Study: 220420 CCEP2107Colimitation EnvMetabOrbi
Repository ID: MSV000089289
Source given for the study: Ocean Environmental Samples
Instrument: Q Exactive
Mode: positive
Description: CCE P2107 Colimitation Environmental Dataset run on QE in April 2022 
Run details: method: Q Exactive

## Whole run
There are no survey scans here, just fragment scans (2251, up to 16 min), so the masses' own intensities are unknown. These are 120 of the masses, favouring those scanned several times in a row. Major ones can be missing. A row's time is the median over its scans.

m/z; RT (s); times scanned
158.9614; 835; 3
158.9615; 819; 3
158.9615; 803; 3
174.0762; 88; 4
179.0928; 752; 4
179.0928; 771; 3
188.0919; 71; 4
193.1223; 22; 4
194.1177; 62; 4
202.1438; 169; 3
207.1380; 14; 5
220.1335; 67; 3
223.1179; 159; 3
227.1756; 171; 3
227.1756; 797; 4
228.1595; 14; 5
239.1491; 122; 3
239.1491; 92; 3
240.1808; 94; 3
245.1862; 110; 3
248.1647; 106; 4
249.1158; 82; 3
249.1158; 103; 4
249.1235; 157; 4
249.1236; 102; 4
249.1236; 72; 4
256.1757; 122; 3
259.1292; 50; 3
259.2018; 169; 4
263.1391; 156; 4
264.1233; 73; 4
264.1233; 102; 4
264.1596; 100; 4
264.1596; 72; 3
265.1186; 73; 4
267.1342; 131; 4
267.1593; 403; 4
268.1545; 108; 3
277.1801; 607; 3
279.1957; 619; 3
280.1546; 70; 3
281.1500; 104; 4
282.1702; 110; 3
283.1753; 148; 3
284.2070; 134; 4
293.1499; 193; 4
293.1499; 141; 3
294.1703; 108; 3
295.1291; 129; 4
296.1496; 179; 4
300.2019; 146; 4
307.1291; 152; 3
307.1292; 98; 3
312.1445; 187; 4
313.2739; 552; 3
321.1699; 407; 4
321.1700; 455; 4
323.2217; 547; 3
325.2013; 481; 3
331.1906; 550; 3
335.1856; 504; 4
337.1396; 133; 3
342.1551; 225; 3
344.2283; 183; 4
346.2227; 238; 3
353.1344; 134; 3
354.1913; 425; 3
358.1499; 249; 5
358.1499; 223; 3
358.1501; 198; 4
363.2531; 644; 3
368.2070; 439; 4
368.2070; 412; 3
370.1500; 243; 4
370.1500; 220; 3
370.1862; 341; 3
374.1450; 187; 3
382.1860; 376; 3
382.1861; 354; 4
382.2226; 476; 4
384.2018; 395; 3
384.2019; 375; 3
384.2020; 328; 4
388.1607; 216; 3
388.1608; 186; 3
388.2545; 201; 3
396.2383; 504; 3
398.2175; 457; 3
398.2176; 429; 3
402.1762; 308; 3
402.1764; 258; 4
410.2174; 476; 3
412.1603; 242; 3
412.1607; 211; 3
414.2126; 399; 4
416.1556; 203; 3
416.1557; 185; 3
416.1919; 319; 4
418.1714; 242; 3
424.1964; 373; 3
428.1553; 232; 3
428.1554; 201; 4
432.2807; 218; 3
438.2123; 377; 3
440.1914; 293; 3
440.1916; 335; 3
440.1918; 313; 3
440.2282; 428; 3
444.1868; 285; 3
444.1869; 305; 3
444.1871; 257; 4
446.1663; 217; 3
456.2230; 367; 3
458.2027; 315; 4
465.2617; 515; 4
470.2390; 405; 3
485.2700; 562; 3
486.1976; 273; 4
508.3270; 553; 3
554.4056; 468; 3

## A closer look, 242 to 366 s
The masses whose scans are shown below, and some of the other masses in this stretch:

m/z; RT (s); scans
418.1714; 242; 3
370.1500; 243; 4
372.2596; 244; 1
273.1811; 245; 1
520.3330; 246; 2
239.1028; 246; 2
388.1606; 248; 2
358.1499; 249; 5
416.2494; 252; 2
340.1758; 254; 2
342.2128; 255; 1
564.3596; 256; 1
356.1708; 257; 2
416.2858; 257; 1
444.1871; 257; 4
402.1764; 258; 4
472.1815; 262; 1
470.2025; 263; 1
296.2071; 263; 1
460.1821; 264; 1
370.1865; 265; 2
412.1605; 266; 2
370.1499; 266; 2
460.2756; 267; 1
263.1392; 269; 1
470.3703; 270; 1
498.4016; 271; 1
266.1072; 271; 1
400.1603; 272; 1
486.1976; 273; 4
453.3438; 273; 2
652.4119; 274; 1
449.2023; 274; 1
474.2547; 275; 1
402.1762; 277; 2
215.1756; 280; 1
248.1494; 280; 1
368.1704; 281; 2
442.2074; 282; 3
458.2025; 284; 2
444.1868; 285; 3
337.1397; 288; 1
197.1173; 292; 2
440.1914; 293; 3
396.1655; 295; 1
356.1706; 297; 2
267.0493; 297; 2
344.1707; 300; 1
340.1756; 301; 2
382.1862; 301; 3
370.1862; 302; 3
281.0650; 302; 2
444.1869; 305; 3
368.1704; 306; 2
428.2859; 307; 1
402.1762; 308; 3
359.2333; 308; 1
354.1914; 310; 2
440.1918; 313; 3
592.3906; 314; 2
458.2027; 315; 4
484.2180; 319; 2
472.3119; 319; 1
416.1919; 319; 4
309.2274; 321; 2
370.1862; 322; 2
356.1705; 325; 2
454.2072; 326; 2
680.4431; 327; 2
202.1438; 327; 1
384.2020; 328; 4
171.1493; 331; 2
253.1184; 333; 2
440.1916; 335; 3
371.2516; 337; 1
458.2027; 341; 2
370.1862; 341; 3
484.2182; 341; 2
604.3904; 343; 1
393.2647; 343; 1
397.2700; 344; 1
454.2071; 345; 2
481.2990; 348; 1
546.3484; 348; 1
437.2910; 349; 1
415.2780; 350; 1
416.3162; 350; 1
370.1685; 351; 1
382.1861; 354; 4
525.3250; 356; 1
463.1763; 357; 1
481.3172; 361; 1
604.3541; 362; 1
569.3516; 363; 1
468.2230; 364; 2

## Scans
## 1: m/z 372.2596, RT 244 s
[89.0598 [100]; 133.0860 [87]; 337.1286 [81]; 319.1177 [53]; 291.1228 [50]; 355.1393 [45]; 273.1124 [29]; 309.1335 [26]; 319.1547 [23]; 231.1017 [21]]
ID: Ion C16H38NO8+, likely [M+NH4]+ of C16H34O8; structure open. Some main peaks are unassigned, so the spectrum may be mixed.

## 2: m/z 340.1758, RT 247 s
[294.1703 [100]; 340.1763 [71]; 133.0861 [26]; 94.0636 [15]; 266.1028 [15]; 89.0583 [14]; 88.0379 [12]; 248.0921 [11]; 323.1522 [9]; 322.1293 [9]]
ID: Ion C17H26NO6+, likely [M+H]+ of C17H25NO6; structure open. Confidence 0.81. Class: Carboxylic acids and derivatives.
Fragment ions: m/z 266.1028 C13H16NO5+; m/z 294.1703 C16H24NO4+; m/z 340.1763 precursor

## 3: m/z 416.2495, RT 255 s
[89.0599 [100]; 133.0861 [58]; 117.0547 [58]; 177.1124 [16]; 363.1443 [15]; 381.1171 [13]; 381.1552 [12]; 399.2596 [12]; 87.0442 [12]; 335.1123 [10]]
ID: Tentatively COC(=O)COCCOCCOCCOCCOCCOCCOCCO or a related isomer (C17H34O10, [M+NH4]+). Confidence 0.52. Class: Carboxylic acids and derivatives.
Fragment ions: m/z 87.0442 C4H7O2+; m/z 89.0599 C4H9O2+; m/z 117.0547 C5H9O3+; m/z 177.1124 C8H17O4+
Ranked candidates for C17H34O10 [M+NH4]+: COC(=O)COCCOCCOCCOCCOCCOCCOCCO, p=0.38; none of these, p=0.62

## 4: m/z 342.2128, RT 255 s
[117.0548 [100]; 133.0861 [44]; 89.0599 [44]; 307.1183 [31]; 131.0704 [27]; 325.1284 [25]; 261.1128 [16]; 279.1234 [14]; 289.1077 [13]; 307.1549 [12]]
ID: Ion C14H32NO8+, likely [M+NH4]+ of C14H28O8; structure open. This scan alone may not settle the call. Confidence 0.93.
Fragment ions: m/z 89.0599 C4H9O2+; m/z 117.0548 C5H9O3+; m/z 131.0704 C6H11O3+

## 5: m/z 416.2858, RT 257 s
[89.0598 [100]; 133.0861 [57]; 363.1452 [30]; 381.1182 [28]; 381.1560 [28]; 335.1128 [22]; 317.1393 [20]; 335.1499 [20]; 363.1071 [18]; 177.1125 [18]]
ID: Tentative composition C18H42NO9+. Some main peaks are unassigned, so the spectrum may be mixed.

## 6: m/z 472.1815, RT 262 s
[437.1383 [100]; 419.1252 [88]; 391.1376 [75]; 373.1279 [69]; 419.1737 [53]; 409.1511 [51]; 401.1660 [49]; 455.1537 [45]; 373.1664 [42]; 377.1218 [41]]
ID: Ion C21H30NO11+, likely [M+NH4]+ of C21H26O11; structure open.

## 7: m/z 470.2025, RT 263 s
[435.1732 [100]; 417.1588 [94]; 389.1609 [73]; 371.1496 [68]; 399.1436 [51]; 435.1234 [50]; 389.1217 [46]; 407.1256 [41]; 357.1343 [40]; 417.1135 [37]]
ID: Ion C22H32NO10+, likely [M+NH4]+ of C22H28O10; structure open.

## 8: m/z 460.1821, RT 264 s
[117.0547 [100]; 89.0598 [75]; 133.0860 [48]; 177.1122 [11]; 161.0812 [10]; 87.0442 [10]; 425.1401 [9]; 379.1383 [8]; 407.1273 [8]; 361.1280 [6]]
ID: Ion C20H30NO11+, likely [M+NH4]+ of C20H26O11; structure open. This scan alone may not settle the call. Confidence 0.91.
Fragment ions: m/z 87.0442 C4H7O2+; m/z 89.0598 C4H9O2+; m/z 117.0547 C5H9O3+; m/z 161.0812 C7H13O4+; m/z 177.1122 C8H17O4+; m/z 361.1280 C19H21O7+; m/z 379.1383 C19H23O8+

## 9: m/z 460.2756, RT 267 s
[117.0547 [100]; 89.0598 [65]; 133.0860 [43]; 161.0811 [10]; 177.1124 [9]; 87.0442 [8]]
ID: [M+NH4]+ of C19H38O11, probably COC(=O)COCCOCCOCCOCCOCCOCCOCCOCCO. Confidence 0.73. Class: Carboxylic acids and derivatives.
Fragment ions: m/z 87.0442 C4H7O2+; m/z 89.0598 C4H9O2+; m/z 117.0547 C5H9O3+; m/z 161.0811 C7H13O4+; m/z 177.1124 C8H17O4+
Ranked candidates for C19H38O11 [M+NH4]+: COC(=O)COCCOCCOCCOCCOCCOCCOCCOCCO, p=0.73; O=C(O)CCOCCOCCOCCOCCOCCOCCOCCOCCO, p=0.05; none of these, p=0.22

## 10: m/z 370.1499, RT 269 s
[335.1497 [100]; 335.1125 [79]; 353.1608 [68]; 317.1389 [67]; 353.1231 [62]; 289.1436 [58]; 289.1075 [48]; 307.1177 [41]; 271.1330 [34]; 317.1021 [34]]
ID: Ion C17H24NO8+, likely [M+NH4]+ of C17H20O8; structure open. Confidence 0.87.
Fragment ions: m/z 289.1075 C16H17O5+; m/z 307.1177 C16H19O6+; m/z 317.1021 C17H17O6+; m/z 335.1125 C17H19O7+; m/z 353.1231 C17H21O8+

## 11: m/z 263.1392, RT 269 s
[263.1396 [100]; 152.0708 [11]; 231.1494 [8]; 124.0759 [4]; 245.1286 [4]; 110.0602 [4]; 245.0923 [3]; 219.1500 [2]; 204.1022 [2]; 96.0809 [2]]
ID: Tentative composition C14H19N2O3+. This scan alone may not settle the call. Confidence 0.87.
Fragment ions: m/z 96.0809 C6H10N+; m/z 110.0602 C6H8NO+; m/z 124.0759 C7H10NO+; m/z 152.0708 C8H10NO2+; m/z 204.1022 C12H14NO2+; m/z 219.1500 C13H19N2O+; m/z 245.1286 C14H17N2O2+; m/z 263.1396 precursor

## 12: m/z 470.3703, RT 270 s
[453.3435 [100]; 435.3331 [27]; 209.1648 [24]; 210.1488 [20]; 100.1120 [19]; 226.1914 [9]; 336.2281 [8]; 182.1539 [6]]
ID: [M+NH4]+ of C24H44N4O4; best candidate, uncertain: O=C1CCCCC(=O)NCCCCCCNC(=O)CCCCC(=O)NCCCCCCN1. Confidence 0.68. Class: Lactams.
Fragment ions: m/z 100.1120 C6H14N+; m/z 182.1539 C11H20NO+; m/z 209.1648 C12H21N2O+; m/z 210.1488 C12H20NO2+; m/z 226.1914 C12H24N3O+; m/z 435.3331 C24H43N4O3+; m/z 453.3435 C24H45N4O4+
Ranked candidates for C24H44N4O4 [M+NH4]+: O=C1CCCCC(=O)NCCCCCCNC(=O)CCCCC(=O)NCCCCCCN1, p=0.68; none of these, p=0.32

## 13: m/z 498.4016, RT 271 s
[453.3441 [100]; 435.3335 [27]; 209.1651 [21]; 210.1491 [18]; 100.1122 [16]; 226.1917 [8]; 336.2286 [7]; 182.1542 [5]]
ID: Precursor loses C2H7N to 453.3441. Fragments with one fitting formula: 100.1122 C6H14N+.

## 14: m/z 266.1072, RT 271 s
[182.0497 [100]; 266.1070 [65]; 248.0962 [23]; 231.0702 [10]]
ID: [M+H]+ of C11H15N5OS, probably CSc1nc(NCC=C(C)CO)c2[nH]cnc2n1. Confidence 0.80. Class: Imidazopyrimidines.
Fragment ions: m/z 182.0497 C6H8N5S+; m/z 231.0702 C11H11N4S+; m/z 248.0962 C11H14N5S+; m/z 266.1070 precursor
Ranked candidates for C11H15N5OS [M+H]+: CSc1nc(NCC=C(C)CO)c2[nH]cnc2n1, p=0.80; none of these, p=0.20

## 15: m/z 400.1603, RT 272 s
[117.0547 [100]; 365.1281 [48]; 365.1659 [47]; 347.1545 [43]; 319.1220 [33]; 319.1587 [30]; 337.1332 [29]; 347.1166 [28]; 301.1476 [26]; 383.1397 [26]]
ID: Composition C18H26NO9+; not identified further. This scan alone may not settle the call.

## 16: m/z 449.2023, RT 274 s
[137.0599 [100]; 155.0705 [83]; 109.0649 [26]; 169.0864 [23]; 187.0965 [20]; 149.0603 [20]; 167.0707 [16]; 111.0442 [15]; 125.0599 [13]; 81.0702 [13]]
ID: Ion C20H33O11+, likely [M+H]+ of C20H32O11; structure open. Confidence 0.73.
Fragment ions: m/z 81.0702 C6H9+; m/z 109.0649 C7H9O+; m/z 111.0442 C6H7O2+; m/z 125.0599 C7H9O2+; m/z 137.0599 C8H9O2+; m/z 149.0603 C9H9O2+; m/z 155.0705 C8H11O3+; m/z 167.0707 C9H11O3+; m/z 169.0864 C9H13O3+; m/z 187.0965 C9H15O4+

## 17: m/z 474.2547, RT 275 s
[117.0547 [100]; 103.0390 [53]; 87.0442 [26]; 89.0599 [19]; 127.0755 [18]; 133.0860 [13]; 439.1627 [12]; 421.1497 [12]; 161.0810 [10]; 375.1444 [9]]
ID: Tentatively COC(=O)COCCOCCOCCOCCOCCOCCOCCOCC(=O)O or a related isomer (C19H36O12, [M+NH4]+). Confidence 0.51. Class: Carboxylic acids and derivatives.
Fragment ions: m/z 87.0442 C4H7O2+; m/z 89.0599 C4H9O2+; m/z 103.0390 C4H7O3+; m/z 117.0547 C5H9O3+; m/z 127.0755 C7H11O2+; m/z 161.0810 C7H13O4+
Ranked candidates for C19H36O12 [M+NH4]+: COC(=O)COCCOCCOCCOCCOCCOCCOCCOCC(=O)O, p=0.21; none of these, p=0.79

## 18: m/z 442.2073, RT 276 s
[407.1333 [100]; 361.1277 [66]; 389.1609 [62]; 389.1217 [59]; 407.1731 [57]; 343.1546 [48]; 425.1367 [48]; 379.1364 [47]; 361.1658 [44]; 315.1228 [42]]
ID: Composition C21H32NO9+; not identified further. Confidence 0.99.
Fragment ions: m/z 315.1228 C18H19O5+; m/z 343.1546 C20H23O5+; m/z 361.1277 C19H21O7+; m/z 361.1658 C20H25O6+; m/z 389.1609 C21H25O7+

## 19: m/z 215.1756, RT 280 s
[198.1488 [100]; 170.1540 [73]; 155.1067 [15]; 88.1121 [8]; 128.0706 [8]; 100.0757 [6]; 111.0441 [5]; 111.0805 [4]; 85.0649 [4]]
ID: [M+H]+ of C11H22N2O2; best candidate, uncertain: N'-pentylhexanediamide, CCCCCNC(=O)CCCCC(N)=O. Confidence 0.53. Class: Fatty Acyls.
Fragment ions: m/z 85.0649 C5H9O+; m/z 88.1121 C5H14N+; m/z 100.0757 C5H10NO+; m/z 111.0441 C6H7O2+; m/z 111.0805 C7H11O+; m/z 128.0706 C6H10NO2+; m/z 155.1067 C9H15O2+; m/z 170.1540 C10H20NO+; m/z 198.1488 C11H20NO2+
Ranked candidates for C11H22N2O2 [M+H]+: N'-pentylhexanediamide, CCCCCNC(=O)CCCCC(N)=O, p=0.53; N'-(3-methylbutyl)hexanediamide, CC(C)CCNC(=O)CCCCC(N)=O, p=0.09; none of these, p=0.38

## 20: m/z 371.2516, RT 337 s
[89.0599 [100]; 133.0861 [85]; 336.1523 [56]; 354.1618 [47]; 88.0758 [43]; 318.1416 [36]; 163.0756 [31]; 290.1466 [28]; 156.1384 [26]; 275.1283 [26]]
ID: Fragments with one fitting formula: 156.1384 C9H18NO+, 89.0599 C4H9O2+, 88.0758 C4H10NO+.

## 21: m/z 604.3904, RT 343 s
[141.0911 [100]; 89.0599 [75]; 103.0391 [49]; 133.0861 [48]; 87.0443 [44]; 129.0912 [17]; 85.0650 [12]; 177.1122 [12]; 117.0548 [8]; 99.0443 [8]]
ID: Tentatively C=CCOCCOCCOCCOCCOCCOCCOCCOCCOCCOCCOCCOCCO or a related isomer (C27H54O13, [M+NH4]+). Confidence 0.50.
Fragment ions: m/z 85.0650 C5H9O+; m/z 87.0443 C4H7O2+; m/z 89.0599 C4H9O2+; m/z 99.0443 C5H7O2+; m/z 103.0391 C4H7O3+; m/z 117.0548 C5H9O3+; m/z 129.0912 C7H13O2+; m/z 141.0911 C8H13O2+; m/z 177.1122 C8H17O4+
Ranked candidates for C27H54O13 [M+NH4]+: C=CCOCCOCCOCCOCCOCCOCCOCCOCCOCCOCCOCCOCCO, p=0.11; none of these, p=0.89

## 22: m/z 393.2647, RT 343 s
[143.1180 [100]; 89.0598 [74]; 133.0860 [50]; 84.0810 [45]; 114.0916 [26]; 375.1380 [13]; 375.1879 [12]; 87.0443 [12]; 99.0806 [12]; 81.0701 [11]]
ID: Fragments with one fitting formula: 143.1180 C7H15N2O+, 114.0916 C6H12NO+, 99.0806 C6H11O+, 89.0598 C4H9O2+, 87.0443 C4H7O2+, 84.0810 C5H10N+, 81.0701 C6H9+.

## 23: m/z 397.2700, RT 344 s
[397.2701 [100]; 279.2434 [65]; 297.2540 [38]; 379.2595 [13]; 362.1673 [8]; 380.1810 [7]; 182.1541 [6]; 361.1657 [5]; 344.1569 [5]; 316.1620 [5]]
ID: Ranked ion formulas (unconfirmed): C21H37N2O5+ 0.91. Top candidate: [M+H]+ of C21H36N2O5. If C21H37N2O5+: assigned product ions: 379.2595 C21H35N2O4+, 297.2540 C17H33N2O2+, 279.2434 C17H31N2O+, 182.1541 C11H20NO+. Precursor loses H2O to 379.2595.

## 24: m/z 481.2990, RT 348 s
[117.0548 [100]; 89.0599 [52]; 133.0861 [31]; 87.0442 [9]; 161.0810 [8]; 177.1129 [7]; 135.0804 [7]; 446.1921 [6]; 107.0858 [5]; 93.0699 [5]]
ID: Fragments with one fitting formula: 161.0810 C7H13O4+, 135.0804 C9H11O+, 117.0548 C5H9O3+, 107.0858 C8H11+, 89.0599 C4H9O2+, 87.0442 C4H7O2+.

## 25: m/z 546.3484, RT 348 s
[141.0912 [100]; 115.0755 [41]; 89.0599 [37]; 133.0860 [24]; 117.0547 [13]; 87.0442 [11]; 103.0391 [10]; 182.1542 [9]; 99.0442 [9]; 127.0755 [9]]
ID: Ion C24H52NO12+, likely [M+NH4]+ of C24H48O12; structure open. This scan alone may not settle the call. Confidence 0.89.
Fragment ions: m/z 87.0442 C4H7O2+; m/z 89.0599 C4H9O2+; m/z 99.0442 C5H7O2+; m/z 103.0391 C4H7O3+; m/z 115.0755 C6H11O2+; m/z 117.0547 C5H9O3+; m/z 127.0755 C7H11O2+; m/z 141.0912 C8H13O2+; m/z 182.1542 C11H20NO+

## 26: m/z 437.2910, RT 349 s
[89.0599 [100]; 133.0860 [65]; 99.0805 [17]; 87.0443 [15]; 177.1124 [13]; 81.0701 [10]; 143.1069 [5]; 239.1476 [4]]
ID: Ranked ion formulas (unconfirmed): C25H41O6+ 0.30. Fragments with one fitting formula: 99.0805 C6H11O+, 89.0599 C4H9O2+, 87.0443 C4H7O2+, 81.0701 C6H9+.

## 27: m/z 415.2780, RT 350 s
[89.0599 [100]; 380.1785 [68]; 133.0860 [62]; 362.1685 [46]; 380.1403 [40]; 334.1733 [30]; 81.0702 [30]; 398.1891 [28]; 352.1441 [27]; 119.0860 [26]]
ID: Fragments with one fitting formula: 119.0860 C9H11+, 89.0599 C4H9O2+, 81.0702 C6H9+.

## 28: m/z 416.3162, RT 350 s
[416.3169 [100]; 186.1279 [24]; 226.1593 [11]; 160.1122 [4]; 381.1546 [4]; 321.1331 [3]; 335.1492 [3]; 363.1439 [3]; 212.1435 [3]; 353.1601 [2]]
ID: Ion C26H42NO3+, likely [M+H]+ of C26H41NO3; structure open. Confidence 0.71.
Fragment ions: m/z 160.1122 C11H14N+; m/z 186.1279 C13H16N+; m/z 212.1435 C15H18N+; m/z 226.1593 C16H20N+; m/z 416.3169 precursor

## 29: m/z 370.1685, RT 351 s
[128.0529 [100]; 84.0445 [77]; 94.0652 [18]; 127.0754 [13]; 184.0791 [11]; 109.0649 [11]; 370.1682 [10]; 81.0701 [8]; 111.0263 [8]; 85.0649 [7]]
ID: Ion C18H28NO5S+, likely [M+H]+ of C18H27NO5S; structure open. Confidence 0.83.
Fragment ions: m/z 81.0701 C6H9+; m/z 84.0445 C4H6NO+; m/z 85.0649 C5H9O+; m/z 94.0652 C6H8N+; m/z 109.0649 C7H9O+; m/z 111.0263 C6H7S+; m/z 127.0754 C7H11O2+; m/z 128.0529 C6H10NS+; m/z 184.0791 C9H14NOS+; m/z 370.1682 precursor

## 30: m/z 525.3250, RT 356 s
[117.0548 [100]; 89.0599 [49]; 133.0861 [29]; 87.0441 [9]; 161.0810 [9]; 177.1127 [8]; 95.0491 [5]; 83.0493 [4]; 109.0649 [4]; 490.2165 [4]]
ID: Ranked ion formulas (unconfirmed): C29H49O6S+ 0.41. Fragments with one fitting formula: 161.0810 C7H13O4+, 117.0548 C5H9O3+, 89.0599 C4H9O2+, 87.0441 C4H7O2+.

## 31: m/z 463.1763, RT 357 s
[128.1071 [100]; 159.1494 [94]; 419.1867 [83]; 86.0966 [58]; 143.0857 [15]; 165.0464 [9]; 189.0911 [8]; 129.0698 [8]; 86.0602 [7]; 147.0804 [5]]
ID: Tentative composition C21H33Cl2N2O5+. Confidence 0.72.
Fragment ions: m/z 86.0602 C4H8NO+; m/z 86.0966 C5H12N+; m/z 128.1071 C7H14NO+; m/z 129.0698 C10H9+; m/z 143.0857 C11H11+; m/z 147.0804 C10H11O+; m/z 159.1494 C8H19N2O+; m/z 165.0464 C10H10Cl+; m/z 189.0911 C12H13O2+; m/z 419.1867 C20H33Cl2N2O3+

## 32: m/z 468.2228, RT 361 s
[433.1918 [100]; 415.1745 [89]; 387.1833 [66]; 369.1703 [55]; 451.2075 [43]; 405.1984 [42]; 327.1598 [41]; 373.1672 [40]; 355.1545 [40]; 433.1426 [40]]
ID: Ion C23H34NO9+, likely [M+NH4]+ of C23H30O9; structure open. Confidence 0.93.
Fragment ions: m/z 327.1598 C20H23O4+; m/z 355.1545 C21H23O5+; m/z 369.1703 C22H25O5+; m/z 415.1745 C23H27O7+

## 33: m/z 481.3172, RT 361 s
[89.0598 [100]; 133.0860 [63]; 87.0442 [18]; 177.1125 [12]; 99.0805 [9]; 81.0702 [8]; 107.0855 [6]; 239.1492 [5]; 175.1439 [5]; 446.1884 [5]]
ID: Ranked ion formulas (unconfirmed): C27H45O7+ 0.20. Fragments with one fitting formula: 107.0855 C8H11+, 99.0805 C6H11O+, 89.0598 C4H9O2+, 87.0442 C4H7O2+, 81.0702 C6H9+.

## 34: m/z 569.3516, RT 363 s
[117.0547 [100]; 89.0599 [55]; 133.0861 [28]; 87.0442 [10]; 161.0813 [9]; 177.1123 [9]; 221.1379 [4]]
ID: Fragments with one fitting formula: 161.0813 C7H13O4+, 117.0547 C5H9O3+, 89.0599 C4H9O2+, 87.0442 C4H7O2+.

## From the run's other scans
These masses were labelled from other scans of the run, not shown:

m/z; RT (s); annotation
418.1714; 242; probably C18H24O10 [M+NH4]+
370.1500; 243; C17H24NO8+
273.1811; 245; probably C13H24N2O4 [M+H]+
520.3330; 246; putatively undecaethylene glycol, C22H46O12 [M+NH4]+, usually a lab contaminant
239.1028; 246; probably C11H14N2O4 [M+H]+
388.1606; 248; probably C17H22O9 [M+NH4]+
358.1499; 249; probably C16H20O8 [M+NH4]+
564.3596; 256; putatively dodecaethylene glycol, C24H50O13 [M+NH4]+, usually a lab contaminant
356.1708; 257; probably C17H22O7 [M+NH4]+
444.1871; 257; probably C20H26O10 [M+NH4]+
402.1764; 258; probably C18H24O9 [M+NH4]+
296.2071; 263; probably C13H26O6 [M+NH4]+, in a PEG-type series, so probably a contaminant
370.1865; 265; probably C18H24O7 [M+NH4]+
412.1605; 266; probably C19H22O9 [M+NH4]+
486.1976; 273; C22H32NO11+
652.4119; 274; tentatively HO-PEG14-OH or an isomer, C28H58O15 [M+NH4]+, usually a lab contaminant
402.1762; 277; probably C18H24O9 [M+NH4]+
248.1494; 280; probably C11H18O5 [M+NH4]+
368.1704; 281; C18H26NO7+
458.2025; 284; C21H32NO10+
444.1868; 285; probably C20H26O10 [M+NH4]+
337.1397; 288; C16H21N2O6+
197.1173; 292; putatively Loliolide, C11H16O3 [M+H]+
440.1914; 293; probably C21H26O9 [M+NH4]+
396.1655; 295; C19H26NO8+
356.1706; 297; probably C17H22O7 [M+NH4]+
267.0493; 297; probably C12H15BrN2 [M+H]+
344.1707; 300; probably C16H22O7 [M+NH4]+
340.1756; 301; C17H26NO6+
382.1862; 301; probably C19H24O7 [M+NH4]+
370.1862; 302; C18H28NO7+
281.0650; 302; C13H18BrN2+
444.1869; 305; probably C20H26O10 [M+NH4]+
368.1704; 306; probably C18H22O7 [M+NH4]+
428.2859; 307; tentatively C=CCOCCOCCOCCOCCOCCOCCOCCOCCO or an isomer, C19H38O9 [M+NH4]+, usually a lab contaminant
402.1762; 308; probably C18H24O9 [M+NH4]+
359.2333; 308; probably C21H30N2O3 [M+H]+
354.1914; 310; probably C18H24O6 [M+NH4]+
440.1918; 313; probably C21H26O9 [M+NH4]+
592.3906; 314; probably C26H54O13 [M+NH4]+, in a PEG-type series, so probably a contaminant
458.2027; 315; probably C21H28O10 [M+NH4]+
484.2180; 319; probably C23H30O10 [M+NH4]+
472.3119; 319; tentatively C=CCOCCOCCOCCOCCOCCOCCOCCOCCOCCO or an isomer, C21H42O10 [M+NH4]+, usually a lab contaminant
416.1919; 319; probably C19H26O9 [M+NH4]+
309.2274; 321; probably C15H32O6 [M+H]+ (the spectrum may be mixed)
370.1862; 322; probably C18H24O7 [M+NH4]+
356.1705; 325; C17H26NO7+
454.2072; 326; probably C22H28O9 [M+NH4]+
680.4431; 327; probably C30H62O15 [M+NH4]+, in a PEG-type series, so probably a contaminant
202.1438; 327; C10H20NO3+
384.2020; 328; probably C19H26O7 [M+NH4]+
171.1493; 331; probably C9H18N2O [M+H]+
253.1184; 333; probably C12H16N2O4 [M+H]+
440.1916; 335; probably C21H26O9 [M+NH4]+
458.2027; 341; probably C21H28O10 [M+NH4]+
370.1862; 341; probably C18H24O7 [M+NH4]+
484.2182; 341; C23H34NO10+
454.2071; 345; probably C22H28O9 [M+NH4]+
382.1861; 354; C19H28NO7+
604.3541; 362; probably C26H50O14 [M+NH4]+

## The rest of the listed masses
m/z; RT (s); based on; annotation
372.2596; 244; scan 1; probably C16H34O8 [M+NH4]+ (the spectrum may be mixed), in a PEG-type series, so probably a contaminant
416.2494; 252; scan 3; tentatively COC(=O)COCCOCCOCCOCCOCCOCCOCCO or an isomer, C17H34O10 [M+NH4]+, usually a lab contaminant
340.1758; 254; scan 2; probably C17H25NO6 [M+H]+
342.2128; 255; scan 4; probably C14H28O8 [M+NH4]+, in a PEG-type series, so probably a contaminant
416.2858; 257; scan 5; tentatively C18H42NO9+ (the spectrum may be mixed), in a PEG-type series, so probably a contaminant
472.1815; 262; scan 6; probably C21H26O11 [M+NH4]+
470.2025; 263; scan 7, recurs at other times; probably C22H28O10 [M+NH4]+ (perhaps background, or a peak's tail)
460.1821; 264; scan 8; probably C20H26O11 [M+NH4]+
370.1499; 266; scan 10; probably C17H20O8 [M+NH4]+
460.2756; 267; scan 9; likely COC(=O)COCCOCCOCCOCCOCCOCCOCCOCCO, C19H38O11 [M+NH4]+, usually a lab contaminant
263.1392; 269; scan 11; tentatively C14H19N2O3+
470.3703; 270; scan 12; tentatively O=C1CCCCC(=O)NCCCCCCNC(=O)CCCCC(=O)NCCCCCCN1, C24H44N4O4 [M+NH4]+, usually a lab contaminant
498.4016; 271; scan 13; unassigned
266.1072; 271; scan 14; likely CSc1nc(NCC=C(C)CO)c2[nH]cnc2n1, C11H15N5OS [M+H]+
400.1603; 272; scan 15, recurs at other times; probably C18H26NO9+ (perhaps background, or a peak's tail)
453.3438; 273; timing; probably [M+H]+ of the molecule that gives 470.3703 (tentatively O=C1CCCCC(=O)NCCCCCCNC(=O)CCCCC(=O)NCCCCCCN1), usually a lab contaminant
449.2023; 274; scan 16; probably C20H32O11 [M+H]+
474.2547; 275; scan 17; tentatively COC(=O)COCCOCCOCCOCCOCCOCCOCCOCC(=O)O or an isomer, C19H36O12 [M+NH4]+, usually a lab contaminant
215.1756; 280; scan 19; tentatively N'-pentylhexanediamide, C11H22N2O2 [M+H]+
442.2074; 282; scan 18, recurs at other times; C21H32NO9+ (perhaps background, or a peak's tail)
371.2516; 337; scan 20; unassigned
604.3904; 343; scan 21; tentatively C=CCOCCOCCOCCOCCOCCOCCOCCOCCOCCOCCOCCOCCO or an isomer, C27H54O13 [M+NH4]+, usually a lab contaminant
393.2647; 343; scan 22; unassigned
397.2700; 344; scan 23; unassigned
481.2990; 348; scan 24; unassigned
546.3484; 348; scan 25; probably C24H48O12 [M+NH4]+
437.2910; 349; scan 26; unassigned
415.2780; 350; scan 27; unassigned
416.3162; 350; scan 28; probably C26H41NO3 [M+H]+
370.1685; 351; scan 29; probably C18H27NO5S [M+H]+
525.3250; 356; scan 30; unassigned
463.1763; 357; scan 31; tentatively C21H33Cl2N2O5+
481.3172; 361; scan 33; unassigned
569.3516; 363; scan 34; unassigned
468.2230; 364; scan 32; probably C23H30O9 [M+NH4]+

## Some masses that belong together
- At 270 s, 2 masses probably come from one molecule, tentatively O=C1CCCCC(=O)NCCCCCCNC(=O)CCCCC(=O)NCCCCCCN1 (C24H44N4O4), usually a lab contaminant: 470.3703 [M+NH4]+ and 453.3438 [M+H]+.